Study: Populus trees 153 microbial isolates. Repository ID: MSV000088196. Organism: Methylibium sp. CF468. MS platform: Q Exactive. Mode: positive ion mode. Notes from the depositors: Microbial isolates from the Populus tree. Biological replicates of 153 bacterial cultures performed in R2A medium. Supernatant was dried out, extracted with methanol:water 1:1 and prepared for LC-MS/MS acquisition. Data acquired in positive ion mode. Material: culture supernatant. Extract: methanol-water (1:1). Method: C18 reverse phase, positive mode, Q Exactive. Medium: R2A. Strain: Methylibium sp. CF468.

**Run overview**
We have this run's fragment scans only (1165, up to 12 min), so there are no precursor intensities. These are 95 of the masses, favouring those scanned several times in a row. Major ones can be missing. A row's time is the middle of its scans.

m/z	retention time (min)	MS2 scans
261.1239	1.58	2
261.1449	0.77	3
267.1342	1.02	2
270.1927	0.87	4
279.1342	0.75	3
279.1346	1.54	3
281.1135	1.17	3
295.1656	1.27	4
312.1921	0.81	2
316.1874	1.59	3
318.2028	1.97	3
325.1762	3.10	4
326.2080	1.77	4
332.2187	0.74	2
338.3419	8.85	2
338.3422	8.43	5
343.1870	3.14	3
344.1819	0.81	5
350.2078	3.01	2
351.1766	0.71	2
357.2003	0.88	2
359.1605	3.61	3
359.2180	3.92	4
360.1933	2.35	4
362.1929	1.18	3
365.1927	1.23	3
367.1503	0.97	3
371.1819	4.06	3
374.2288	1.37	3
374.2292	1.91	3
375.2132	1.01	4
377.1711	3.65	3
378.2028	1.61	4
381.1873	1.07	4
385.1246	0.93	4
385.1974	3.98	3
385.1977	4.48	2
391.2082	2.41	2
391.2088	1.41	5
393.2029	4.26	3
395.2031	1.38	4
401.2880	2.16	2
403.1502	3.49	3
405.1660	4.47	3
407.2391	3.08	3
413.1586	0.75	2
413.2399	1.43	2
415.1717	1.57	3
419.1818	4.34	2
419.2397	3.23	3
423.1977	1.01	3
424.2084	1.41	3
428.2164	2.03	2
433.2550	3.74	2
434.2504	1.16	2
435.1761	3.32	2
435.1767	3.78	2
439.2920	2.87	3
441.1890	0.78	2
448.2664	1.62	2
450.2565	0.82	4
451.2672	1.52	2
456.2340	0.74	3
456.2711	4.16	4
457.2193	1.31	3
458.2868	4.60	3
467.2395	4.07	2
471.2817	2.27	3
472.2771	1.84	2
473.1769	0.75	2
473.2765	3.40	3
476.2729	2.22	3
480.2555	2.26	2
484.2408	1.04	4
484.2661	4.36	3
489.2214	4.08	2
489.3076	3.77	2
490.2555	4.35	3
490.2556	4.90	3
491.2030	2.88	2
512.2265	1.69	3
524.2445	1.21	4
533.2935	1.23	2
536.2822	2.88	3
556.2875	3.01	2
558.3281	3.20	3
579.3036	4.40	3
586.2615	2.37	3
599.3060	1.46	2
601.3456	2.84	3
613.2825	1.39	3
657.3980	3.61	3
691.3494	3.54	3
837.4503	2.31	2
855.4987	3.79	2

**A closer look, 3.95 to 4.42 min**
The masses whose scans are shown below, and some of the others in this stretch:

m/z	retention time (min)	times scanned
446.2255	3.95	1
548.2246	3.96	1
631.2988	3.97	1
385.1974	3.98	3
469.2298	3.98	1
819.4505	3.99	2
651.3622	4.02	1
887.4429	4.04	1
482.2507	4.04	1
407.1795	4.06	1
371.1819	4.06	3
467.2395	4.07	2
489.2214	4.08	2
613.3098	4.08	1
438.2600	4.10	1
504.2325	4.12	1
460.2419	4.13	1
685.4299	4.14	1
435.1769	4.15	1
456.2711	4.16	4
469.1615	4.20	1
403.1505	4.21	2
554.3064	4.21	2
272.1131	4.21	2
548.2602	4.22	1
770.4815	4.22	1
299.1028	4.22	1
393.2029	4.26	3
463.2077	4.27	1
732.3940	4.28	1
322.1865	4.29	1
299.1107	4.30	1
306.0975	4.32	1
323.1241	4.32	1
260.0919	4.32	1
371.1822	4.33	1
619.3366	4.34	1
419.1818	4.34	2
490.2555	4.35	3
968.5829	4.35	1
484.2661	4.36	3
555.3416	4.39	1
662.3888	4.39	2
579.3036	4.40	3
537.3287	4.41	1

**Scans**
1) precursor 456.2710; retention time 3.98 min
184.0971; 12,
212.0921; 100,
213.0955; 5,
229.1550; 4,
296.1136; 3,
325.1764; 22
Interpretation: Ion C22H38N3O7+, likely [M+H]+ of C22H37N3O7; structure open.
Annotated peaks:
- 184.0971: C9H14NO3+
- 212.0921: C10H14NO4+
- 229.1550: C11H21N2O3+
- 325.1764: C16H25N2O5+

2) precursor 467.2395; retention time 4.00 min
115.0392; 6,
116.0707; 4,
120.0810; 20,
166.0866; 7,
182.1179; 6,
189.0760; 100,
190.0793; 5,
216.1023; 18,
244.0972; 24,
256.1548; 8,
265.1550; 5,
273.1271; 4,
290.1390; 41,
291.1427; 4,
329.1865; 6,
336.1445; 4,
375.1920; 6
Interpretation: Ion C23H35N2O8+, likely [M+H]+ of C23H34N2O8; structure open.
Annotated peaks:
- 115.0392: C5H7O3+
- 166.0866: C9H12NO2+
- 182.1179: C10H16NO2+
- 189.0760: C8H13O5+
- 216.1023: C13H14NO2+
- 244.0972: C14H14NO3+
- 256.1548: C13H22NO4+
- 265.1550: C14H21N2O3+
- 290.1390: C16H20NO4+
- 329.1865: C19H25N2O3+
- 336.1445: C17H22NO6+
- 375.1920: C20H27N2O5+ loss of C3H8O3

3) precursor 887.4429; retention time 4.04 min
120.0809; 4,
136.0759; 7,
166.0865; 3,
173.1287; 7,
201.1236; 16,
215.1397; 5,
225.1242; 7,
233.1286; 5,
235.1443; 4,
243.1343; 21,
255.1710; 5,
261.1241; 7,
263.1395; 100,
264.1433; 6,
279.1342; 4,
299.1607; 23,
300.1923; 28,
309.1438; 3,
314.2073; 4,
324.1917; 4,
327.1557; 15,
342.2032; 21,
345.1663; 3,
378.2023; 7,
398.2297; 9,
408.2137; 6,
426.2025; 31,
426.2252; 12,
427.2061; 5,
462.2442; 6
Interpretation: Low-mass fragments fit 173.1287 C8H17N2O2+. No confident formula. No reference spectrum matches.

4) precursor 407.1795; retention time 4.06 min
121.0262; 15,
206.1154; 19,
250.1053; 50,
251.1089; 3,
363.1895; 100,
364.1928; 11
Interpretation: Ion C18H28N2NaO7+, likely [M+Na]+ of C18H28N2O7; structure open.
Annotated peaks:
- 121.0262: C5H6NaO2+
- 206.1154: C10H17NNaO2+
- 250.1053: C11H17NNaO4+
- 363.1895: C17H28N2NaO5+ loss of CO2

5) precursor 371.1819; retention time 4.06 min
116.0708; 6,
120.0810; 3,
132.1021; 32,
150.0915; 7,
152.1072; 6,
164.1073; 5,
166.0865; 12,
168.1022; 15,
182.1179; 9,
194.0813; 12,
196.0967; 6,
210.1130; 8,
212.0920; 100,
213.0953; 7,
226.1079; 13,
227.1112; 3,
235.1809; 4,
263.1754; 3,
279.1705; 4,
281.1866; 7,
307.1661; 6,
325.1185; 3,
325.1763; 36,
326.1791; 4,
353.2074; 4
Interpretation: Ion C17H27N2O7+, likely [M+H]+ of C17H26N2O7; structure open. Class: Carboxylic acids and derivatives.
Annotated peaks:
- 116.0708: C5H10NO2+
- 132.1021: C6H14NO2+
- 150.0915: C9H12NO+
- 152.1072: C9H14NO+
- 164.1073: C10H14NO+
- 166.0865: C9H12NO2+
- 168.1022: C9H14NO2+
- 182.1179: C10H16NO2+
- 194.0813: C10H12NO3+
- 196.0967: C10H14NO3+
- 210.1130: C11H16NO3+
- 212.0920: C10H14NO4+
- 226.1079: C11H16NO4+
- 281.1866: C15H25N2O3+ loss of C2H2O4
- 307.1661: C16H23N2O4+ loss of CH2O2 + H2O
- 325.1763: C16H25N2O5+ loss of CH2O2

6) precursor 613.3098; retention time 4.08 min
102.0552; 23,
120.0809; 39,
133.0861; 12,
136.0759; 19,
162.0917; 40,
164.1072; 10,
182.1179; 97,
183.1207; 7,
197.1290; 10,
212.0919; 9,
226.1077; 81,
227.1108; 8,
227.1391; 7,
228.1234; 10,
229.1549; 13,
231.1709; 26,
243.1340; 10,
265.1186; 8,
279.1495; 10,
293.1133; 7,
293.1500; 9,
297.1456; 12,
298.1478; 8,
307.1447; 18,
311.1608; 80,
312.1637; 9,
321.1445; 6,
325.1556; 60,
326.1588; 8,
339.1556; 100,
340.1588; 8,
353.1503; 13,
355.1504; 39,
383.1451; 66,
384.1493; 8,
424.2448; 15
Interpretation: Low-mass fragments fit 164.1072 C10H14NO+, 133.0861 C6H13O3+, 102.0552 C4H8NO2+. Tentative formulas, best first: C31H46N2NaO9+ 0.13. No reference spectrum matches.

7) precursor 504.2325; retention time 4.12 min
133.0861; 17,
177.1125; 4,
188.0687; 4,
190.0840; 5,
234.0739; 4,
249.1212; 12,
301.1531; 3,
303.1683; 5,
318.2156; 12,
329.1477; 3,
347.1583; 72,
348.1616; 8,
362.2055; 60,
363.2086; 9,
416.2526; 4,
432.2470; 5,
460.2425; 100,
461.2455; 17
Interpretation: Losses from the precursor: CO2 to 460.2425. Low-mass fragments fit 133.0861 C6H13O3+. No confident formula. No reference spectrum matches.

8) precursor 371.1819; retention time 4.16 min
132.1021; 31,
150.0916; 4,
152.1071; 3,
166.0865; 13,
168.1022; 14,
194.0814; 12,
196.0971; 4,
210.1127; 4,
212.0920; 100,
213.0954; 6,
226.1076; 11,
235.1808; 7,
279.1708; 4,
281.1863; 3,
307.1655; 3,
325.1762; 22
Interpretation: Ion C17H27N2O7+, likely [M+H]+ of C17H26N2O7; structure open. Class: Carboxylic acids and derivatives.
Annotated peaks:
- 132.1021: C6H14NO2+
- 166.0865: C9H12NO2+
- 168.1022: C9H14NO2+
- 194.0814: C10H12NO3+
- 196.0971: C10H14NO3+
- 210.1127: C11H16NO3+
- 212.0920: C10H14NO4+
- 226.1076: C11H16NO4+
- 235.1808: C14H23N2O+
- 325.1762: C16H25N2O5+ loss of CH2O2

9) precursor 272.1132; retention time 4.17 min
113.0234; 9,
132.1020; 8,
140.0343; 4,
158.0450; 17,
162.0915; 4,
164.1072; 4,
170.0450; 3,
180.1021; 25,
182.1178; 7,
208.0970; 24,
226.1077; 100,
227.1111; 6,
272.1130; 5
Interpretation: The ion is C12H18NO6+. Class: Carboxylic acids and derivatives.
Annotated peaks:
- 113.0234: C5H5O3+
- 132.1020: C6H14NO2+
- 158.0450: C6H8NO4+
- 164.1072: C10H14NO+
- 180.1021: C10H14NO2+ loss of C2H4O4
- 182.1178: C10H16NO2+ loss of C2H2O4
- 208.0970: C11H14NO3+ loss of CH2O2 + H2O
- 226.1077: C11H16NO4+ loss of CH2O2
- 272.1130: precursor

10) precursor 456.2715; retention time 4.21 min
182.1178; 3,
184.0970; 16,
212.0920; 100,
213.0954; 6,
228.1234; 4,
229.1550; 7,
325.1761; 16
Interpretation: Ion C22H38N3O7+, likely [M+H]+ of C22H37N3O7; structure open.
Annotated peaks:
- 184.0970: C9H14NO3+
- 212.0920: C10H14NO4+
- 228.1234: C11H18NO4+
- 229.1550: C11H21N2O3+
- 325.1761: C16H25N2O5+

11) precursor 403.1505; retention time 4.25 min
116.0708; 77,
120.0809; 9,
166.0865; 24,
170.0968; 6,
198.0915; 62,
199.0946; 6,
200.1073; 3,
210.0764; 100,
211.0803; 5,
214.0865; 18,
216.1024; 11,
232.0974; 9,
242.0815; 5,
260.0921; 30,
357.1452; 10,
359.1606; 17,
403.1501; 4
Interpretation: Ion C20H23N2O7+, likely [M+H]+ of C20H22N2O7; structure open. Class: Carboxylic acids and derivatives.
Annotated peaks:
- 116.0708: C5H10NO2+
- 166.0865: C9H12NO2+
- 170.0968: C12H12N+
- 198.0915: C13H12NO+
- 210.0764: C10H12NO4+
- 214.0865: C13H12NO2+
- 216.1024: C13H14NO2+
- 232.0974: C13H14NO3+
- 242.0815: C14H12NO3+
- 260.0921: C14H14NO4+
- 357.1452: C19H21N2O5+ loss of CH2O2
- 359.1606: C19H23N2O5+ loss of CO2
- 403.1501: precursor

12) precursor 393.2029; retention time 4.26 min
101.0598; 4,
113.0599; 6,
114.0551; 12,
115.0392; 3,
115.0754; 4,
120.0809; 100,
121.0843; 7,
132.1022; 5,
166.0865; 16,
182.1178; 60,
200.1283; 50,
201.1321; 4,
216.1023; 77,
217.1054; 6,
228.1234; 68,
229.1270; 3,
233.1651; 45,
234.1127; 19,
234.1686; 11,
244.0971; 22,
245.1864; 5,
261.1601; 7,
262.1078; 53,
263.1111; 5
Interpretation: Ion C20H29N2O6+, likely [M+H]+ of C20H28N2O6; structure open. Class: Carboxylic acids and derivatives.
Annotated peaks:
- 113.0599: C6H9O2+
- 114.0551: C5H8NO2+
- 132.1022: C6H14NO2+
- 166.0865: C9H12NO2+
- 182.1178: C10H16NO2+
- 200.1283: C10H18NO3+
- 216.1023: C13H14NO2+
- 228.1234: C11H18NO4+
- 233.1651: C14H21N2O+
- 234.1127: C13H16NO3+
- 244.0971: C14H14NO3+
- 245.1864: C12H25N2O3+
- 261.1601: C15H21N2O2+
- 262.1078: C14H16NO4+

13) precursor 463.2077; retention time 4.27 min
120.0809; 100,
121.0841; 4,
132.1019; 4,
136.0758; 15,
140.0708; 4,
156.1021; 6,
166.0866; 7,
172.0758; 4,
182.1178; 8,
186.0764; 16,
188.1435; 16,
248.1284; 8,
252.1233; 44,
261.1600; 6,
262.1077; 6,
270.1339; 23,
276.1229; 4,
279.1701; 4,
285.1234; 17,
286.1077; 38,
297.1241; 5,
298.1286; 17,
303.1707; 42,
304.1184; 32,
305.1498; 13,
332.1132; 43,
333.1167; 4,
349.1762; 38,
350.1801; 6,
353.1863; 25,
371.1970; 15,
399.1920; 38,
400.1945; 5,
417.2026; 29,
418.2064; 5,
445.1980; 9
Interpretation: Ion C23H31N2O8+, likely [M+H]+ of C23H30N2O8; structure open. Class: Carboxylic acids and derivatives.
Annotated peaks:
- 156.1021: C8H14NO2+
- 166.0866: C9H12NO2+
- 172.0758: C11H10NO+
- 182.1178: C10H16NO2+
- 186.0764: C8H12NO4+
- 188.1435: C13H18N+
- 248.1284: C14H18NO3+
- 252.1233: C13H18NO4+
- 261.1600: C15H21N2O2+
- 262.1077: C14H16NO4+
- 270.1339: C13H20NO5+
- 279.1701: C15H23N2O3+
- 285.1234: C16H17N2O3+
- 286.1077: C16H16NO4+
- 297.1241: C17H17N2O3+
- 298.1286: C14H20NO6+
- 303.1707: C17H23N2O3+
- 304.1184: C16H18NO5+
- 305.1498: C16H21N2O4+
- 332.1132: C17H18NO6+
- 349.1762: C18H25N2O5+
- 353.1863: C21H25N2O3+
- 371.1970: C21H27N2O4+ loss of C2H4O4
- 399.1920: C22H27N2O5+ loss of CH2O2 + H2O
- 417.2026: C22H29N2O6+ loss of CH2O2
- 445.1980: C23H29N2O7+ loss of H2O

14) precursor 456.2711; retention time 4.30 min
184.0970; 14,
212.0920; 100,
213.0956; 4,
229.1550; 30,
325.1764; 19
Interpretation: Ion C22H38N3O7+, likely [M+H]+ of C22H37N3O7; structure open.
Annotated peaks:
- 184.0970: C9H14NO3+
- 212.0920: C10H14NO4+
- 229.1550: C11H21N2O3+
- 325.1764: C16H25N2O5+

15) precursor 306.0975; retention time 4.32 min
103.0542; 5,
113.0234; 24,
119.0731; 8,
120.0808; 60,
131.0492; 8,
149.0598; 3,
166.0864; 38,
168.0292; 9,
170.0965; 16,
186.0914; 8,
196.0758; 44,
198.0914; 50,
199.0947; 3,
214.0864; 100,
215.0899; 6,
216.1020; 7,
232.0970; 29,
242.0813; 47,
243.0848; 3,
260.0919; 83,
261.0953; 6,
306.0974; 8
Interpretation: The ion is C15H16NO6+. Class: Carboxylic acids and derivatives.
Annotated peaks:
- 103.0542: C8H7+
- 113.0234: C5H5O3+
- 131.0492: C9H7O+
- 166.0864: C9H12NO2+
- 168.0292: C7H6NO4+
- 170.0965: C12H12N+
- 186.0914: C12H12NO+
- 196.0758: C13H10NO+
- 198.0914: C13H12NO+
- 214.0864: C13H12NO2+ loss of C2H4O4
- 216.1020: C13H14NO2+ loss of C2H2O4
- 232.0970: C13H14NO3+ loss of C2H2O3
- 242.0813: C14H12NO3+ loss of CH2O2 + H2O
- 260.0919: C14H14NO4+ loss of CH2O2
- 306.0974: precursor

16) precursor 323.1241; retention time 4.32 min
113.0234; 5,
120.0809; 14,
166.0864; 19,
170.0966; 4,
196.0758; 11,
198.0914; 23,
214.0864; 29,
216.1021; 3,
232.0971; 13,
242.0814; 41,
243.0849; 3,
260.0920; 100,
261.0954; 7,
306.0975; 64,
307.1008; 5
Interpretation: The ion is C15H19N2O6+. Class: Carboxylic acids and derivatives.
Annotated peaks:
- 113.0234: C5H5O3+
- 166.0864: C9H12NO2+
- 170.0966: C12H12N+
- 196.0758: C13H10NO+
- 198.0914: C13H12NO+
- 214.0864: C13H12NO2+
- 232.0971: C13H14NO3+ loss of C2H5NO3
- 242.0814: C14H12NO3+
- 260.0920: C14H14NO4+ loss of CH5NO2
- 306.0975: C15H16NO6+ loss of NH3

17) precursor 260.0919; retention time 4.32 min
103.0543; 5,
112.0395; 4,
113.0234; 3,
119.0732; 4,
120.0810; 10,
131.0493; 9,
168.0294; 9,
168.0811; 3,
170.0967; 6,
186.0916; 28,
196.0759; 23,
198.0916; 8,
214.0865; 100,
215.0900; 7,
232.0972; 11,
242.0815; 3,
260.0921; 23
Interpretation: The ion is C14H14NO4+. Class: Carboxylic acids and derivatives.
Annotated peaks:
- 103.0543: C8H7+
- 131.0493: C9H7O+
- 168.0294: C7H6NO4+ loss of C7H8
- 170.0967: C12H12N+ loss of C2H2O4
- 186.0916: C12H12NO+ loss of C2H2O3
- 196.0759: C13H10NO+ loss of CH2O2 + H2O
- 198.0916: C13H12NO+ loss of CH2O3
- 214.0865: C13H12NO2+ loss of CH2O2
- 232.0972: C13H14NO3+ loss of CO
- 260.0921: precursor

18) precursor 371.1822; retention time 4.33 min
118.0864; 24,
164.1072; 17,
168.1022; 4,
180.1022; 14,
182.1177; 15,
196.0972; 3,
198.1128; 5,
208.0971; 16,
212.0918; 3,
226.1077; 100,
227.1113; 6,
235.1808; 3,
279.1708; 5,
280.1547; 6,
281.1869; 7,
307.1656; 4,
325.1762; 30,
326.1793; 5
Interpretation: Ion C17H27N2O7+, likely [M+H]+ of C17H26N2O7; structure open. Class: Carboxylic acids and derivatives.
Annotated peaks:
- 118.0864: C5H12NO2+
- 164.1072: C10H14NO+
- 168.1022: C9H14NO2+
- 180.1022: C10H14NO2+
- 182.1177: C10H16NO2+
- 198.1128: C10H16NO3+
- 208.0971: C11H14NO3+
- 226.1077: C11H16NO4+
- 279.1708: C15H23N2O3+ loss of C2H4O4
- 280.1547: C15H22NO4+ loss of C2H5NO3
- 281.1869: C15H25N2O3+ loss of C2H2O4
- 325.1762: C16H25N2O5+ loss of CH2O2

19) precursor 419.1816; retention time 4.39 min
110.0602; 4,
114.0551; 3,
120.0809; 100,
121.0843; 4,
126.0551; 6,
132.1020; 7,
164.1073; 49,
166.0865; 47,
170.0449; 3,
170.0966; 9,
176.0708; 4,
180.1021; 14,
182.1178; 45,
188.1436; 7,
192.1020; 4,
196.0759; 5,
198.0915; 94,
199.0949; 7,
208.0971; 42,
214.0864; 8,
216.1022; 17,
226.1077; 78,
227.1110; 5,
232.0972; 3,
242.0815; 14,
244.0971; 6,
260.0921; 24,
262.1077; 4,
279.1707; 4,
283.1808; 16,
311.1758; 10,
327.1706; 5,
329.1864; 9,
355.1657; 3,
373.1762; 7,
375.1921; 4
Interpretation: Ion C21H27N2O7+, likely [M+H]+ of C21H26N2O7; structure open. Class: Carboxylic acids and derivatives.
Annotated peaks:
- 126.0551: C6H8NO2+
- 132.1020: C6H14NO2+
- 164.1073: C10H14NO+
- 166.0865: C9H12NO2+
- 170.0966: C12H12N+
- 176.0708: C10H10NO2+
- 180.1021: C10H14NO2+
- 182.1178: C10H16NO2+
- 188.1436: C13H18N+
- 196.0759: C13H10NO+
- 198.0915: C13H12NO+
- 208.0971: C11H14NO3+
- 214.0864: C13H12NO2+
- 216.1022: C13H14NO2+
- 226.1077: C11H16NO4+
- 242.0815: C14H12NO3+
- 244.0971: C14H14NO3+
- 260.0921: C14H14NO4+
- 262.1077: C14H16NO4+
- 283.1808: C18H23N2O+
- 311.1758: C19H23N2O2+
- 327.1706: C19H23N2O3+ loss of C2H4O4
- 329.1864: C19H25N2O3+ loss of C2H2O4
- 373.1762: C20H25N2O5+ loss of CH2O2
- 375.1921: C20H27N2O5+ loss of CO2

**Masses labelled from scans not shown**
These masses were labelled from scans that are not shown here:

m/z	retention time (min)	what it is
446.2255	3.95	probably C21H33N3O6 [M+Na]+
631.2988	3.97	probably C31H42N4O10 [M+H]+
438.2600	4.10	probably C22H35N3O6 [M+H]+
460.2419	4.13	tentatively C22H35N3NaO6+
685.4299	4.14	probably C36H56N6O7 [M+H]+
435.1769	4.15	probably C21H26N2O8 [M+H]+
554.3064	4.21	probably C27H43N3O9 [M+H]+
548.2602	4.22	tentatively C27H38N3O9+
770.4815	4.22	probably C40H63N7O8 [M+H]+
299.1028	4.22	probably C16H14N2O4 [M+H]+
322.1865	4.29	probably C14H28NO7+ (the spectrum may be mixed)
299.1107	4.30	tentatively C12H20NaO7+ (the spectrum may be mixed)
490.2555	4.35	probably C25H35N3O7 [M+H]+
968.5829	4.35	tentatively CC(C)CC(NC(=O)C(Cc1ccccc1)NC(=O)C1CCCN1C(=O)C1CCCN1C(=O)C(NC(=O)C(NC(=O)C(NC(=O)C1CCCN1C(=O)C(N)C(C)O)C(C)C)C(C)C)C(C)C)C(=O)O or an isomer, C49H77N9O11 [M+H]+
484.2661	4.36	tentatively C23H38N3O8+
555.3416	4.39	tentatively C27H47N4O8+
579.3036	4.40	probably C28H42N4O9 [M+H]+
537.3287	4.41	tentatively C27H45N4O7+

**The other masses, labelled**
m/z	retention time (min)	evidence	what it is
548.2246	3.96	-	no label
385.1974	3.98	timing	probably [M+H]+ of the molecule that gives 407.1795 (C18H28N2O7)
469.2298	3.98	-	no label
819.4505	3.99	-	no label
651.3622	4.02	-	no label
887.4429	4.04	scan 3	no label
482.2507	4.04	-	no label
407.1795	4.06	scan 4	probably C18H28N2O7 [M+Na]+
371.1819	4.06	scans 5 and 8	probably C17H26N2O7 [M+H]+
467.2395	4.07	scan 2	probably C23H34N2O8 [M+H]+
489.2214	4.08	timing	probably [M+Na]+ of the molecule that gives 467.2395 (C23H34N2O8)
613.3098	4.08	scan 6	no label
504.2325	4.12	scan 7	no label
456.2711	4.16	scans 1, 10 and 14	probably C22H37N3O7 [M+H]+
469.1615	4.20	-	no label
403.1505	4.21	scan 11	probably C20H22N2O7 [M+H]+
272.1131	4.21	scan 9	C12H18NO6+
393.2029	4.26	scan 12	probably C20H28N2O6 [M+H]+
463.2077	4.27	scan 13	probably C23H30N2O8 [M+H]+
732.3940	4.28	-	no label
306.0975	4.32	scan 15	C15H16NO6+
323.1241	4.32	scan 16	C15H19N2O6+
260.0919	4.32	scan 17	C14H14NO4+
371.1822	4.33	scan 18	probably C17H26N2O7 [M+H]+
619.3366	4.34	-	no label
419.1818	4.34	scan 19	probably C21H26N2O7 [M+H]+
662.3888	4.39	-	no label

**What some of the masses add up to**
- At 4.06 min, 2 masses probably come from one molecule, C18H28N2O7: 407.1795 [M+Na]+ and 385.1974 [M+H]+.
- At 4.07 min, 2 masses probably come from one molecule, C23H34N2O8: 467.2395 [M+H]+ and 489.2214 [M+Na]+.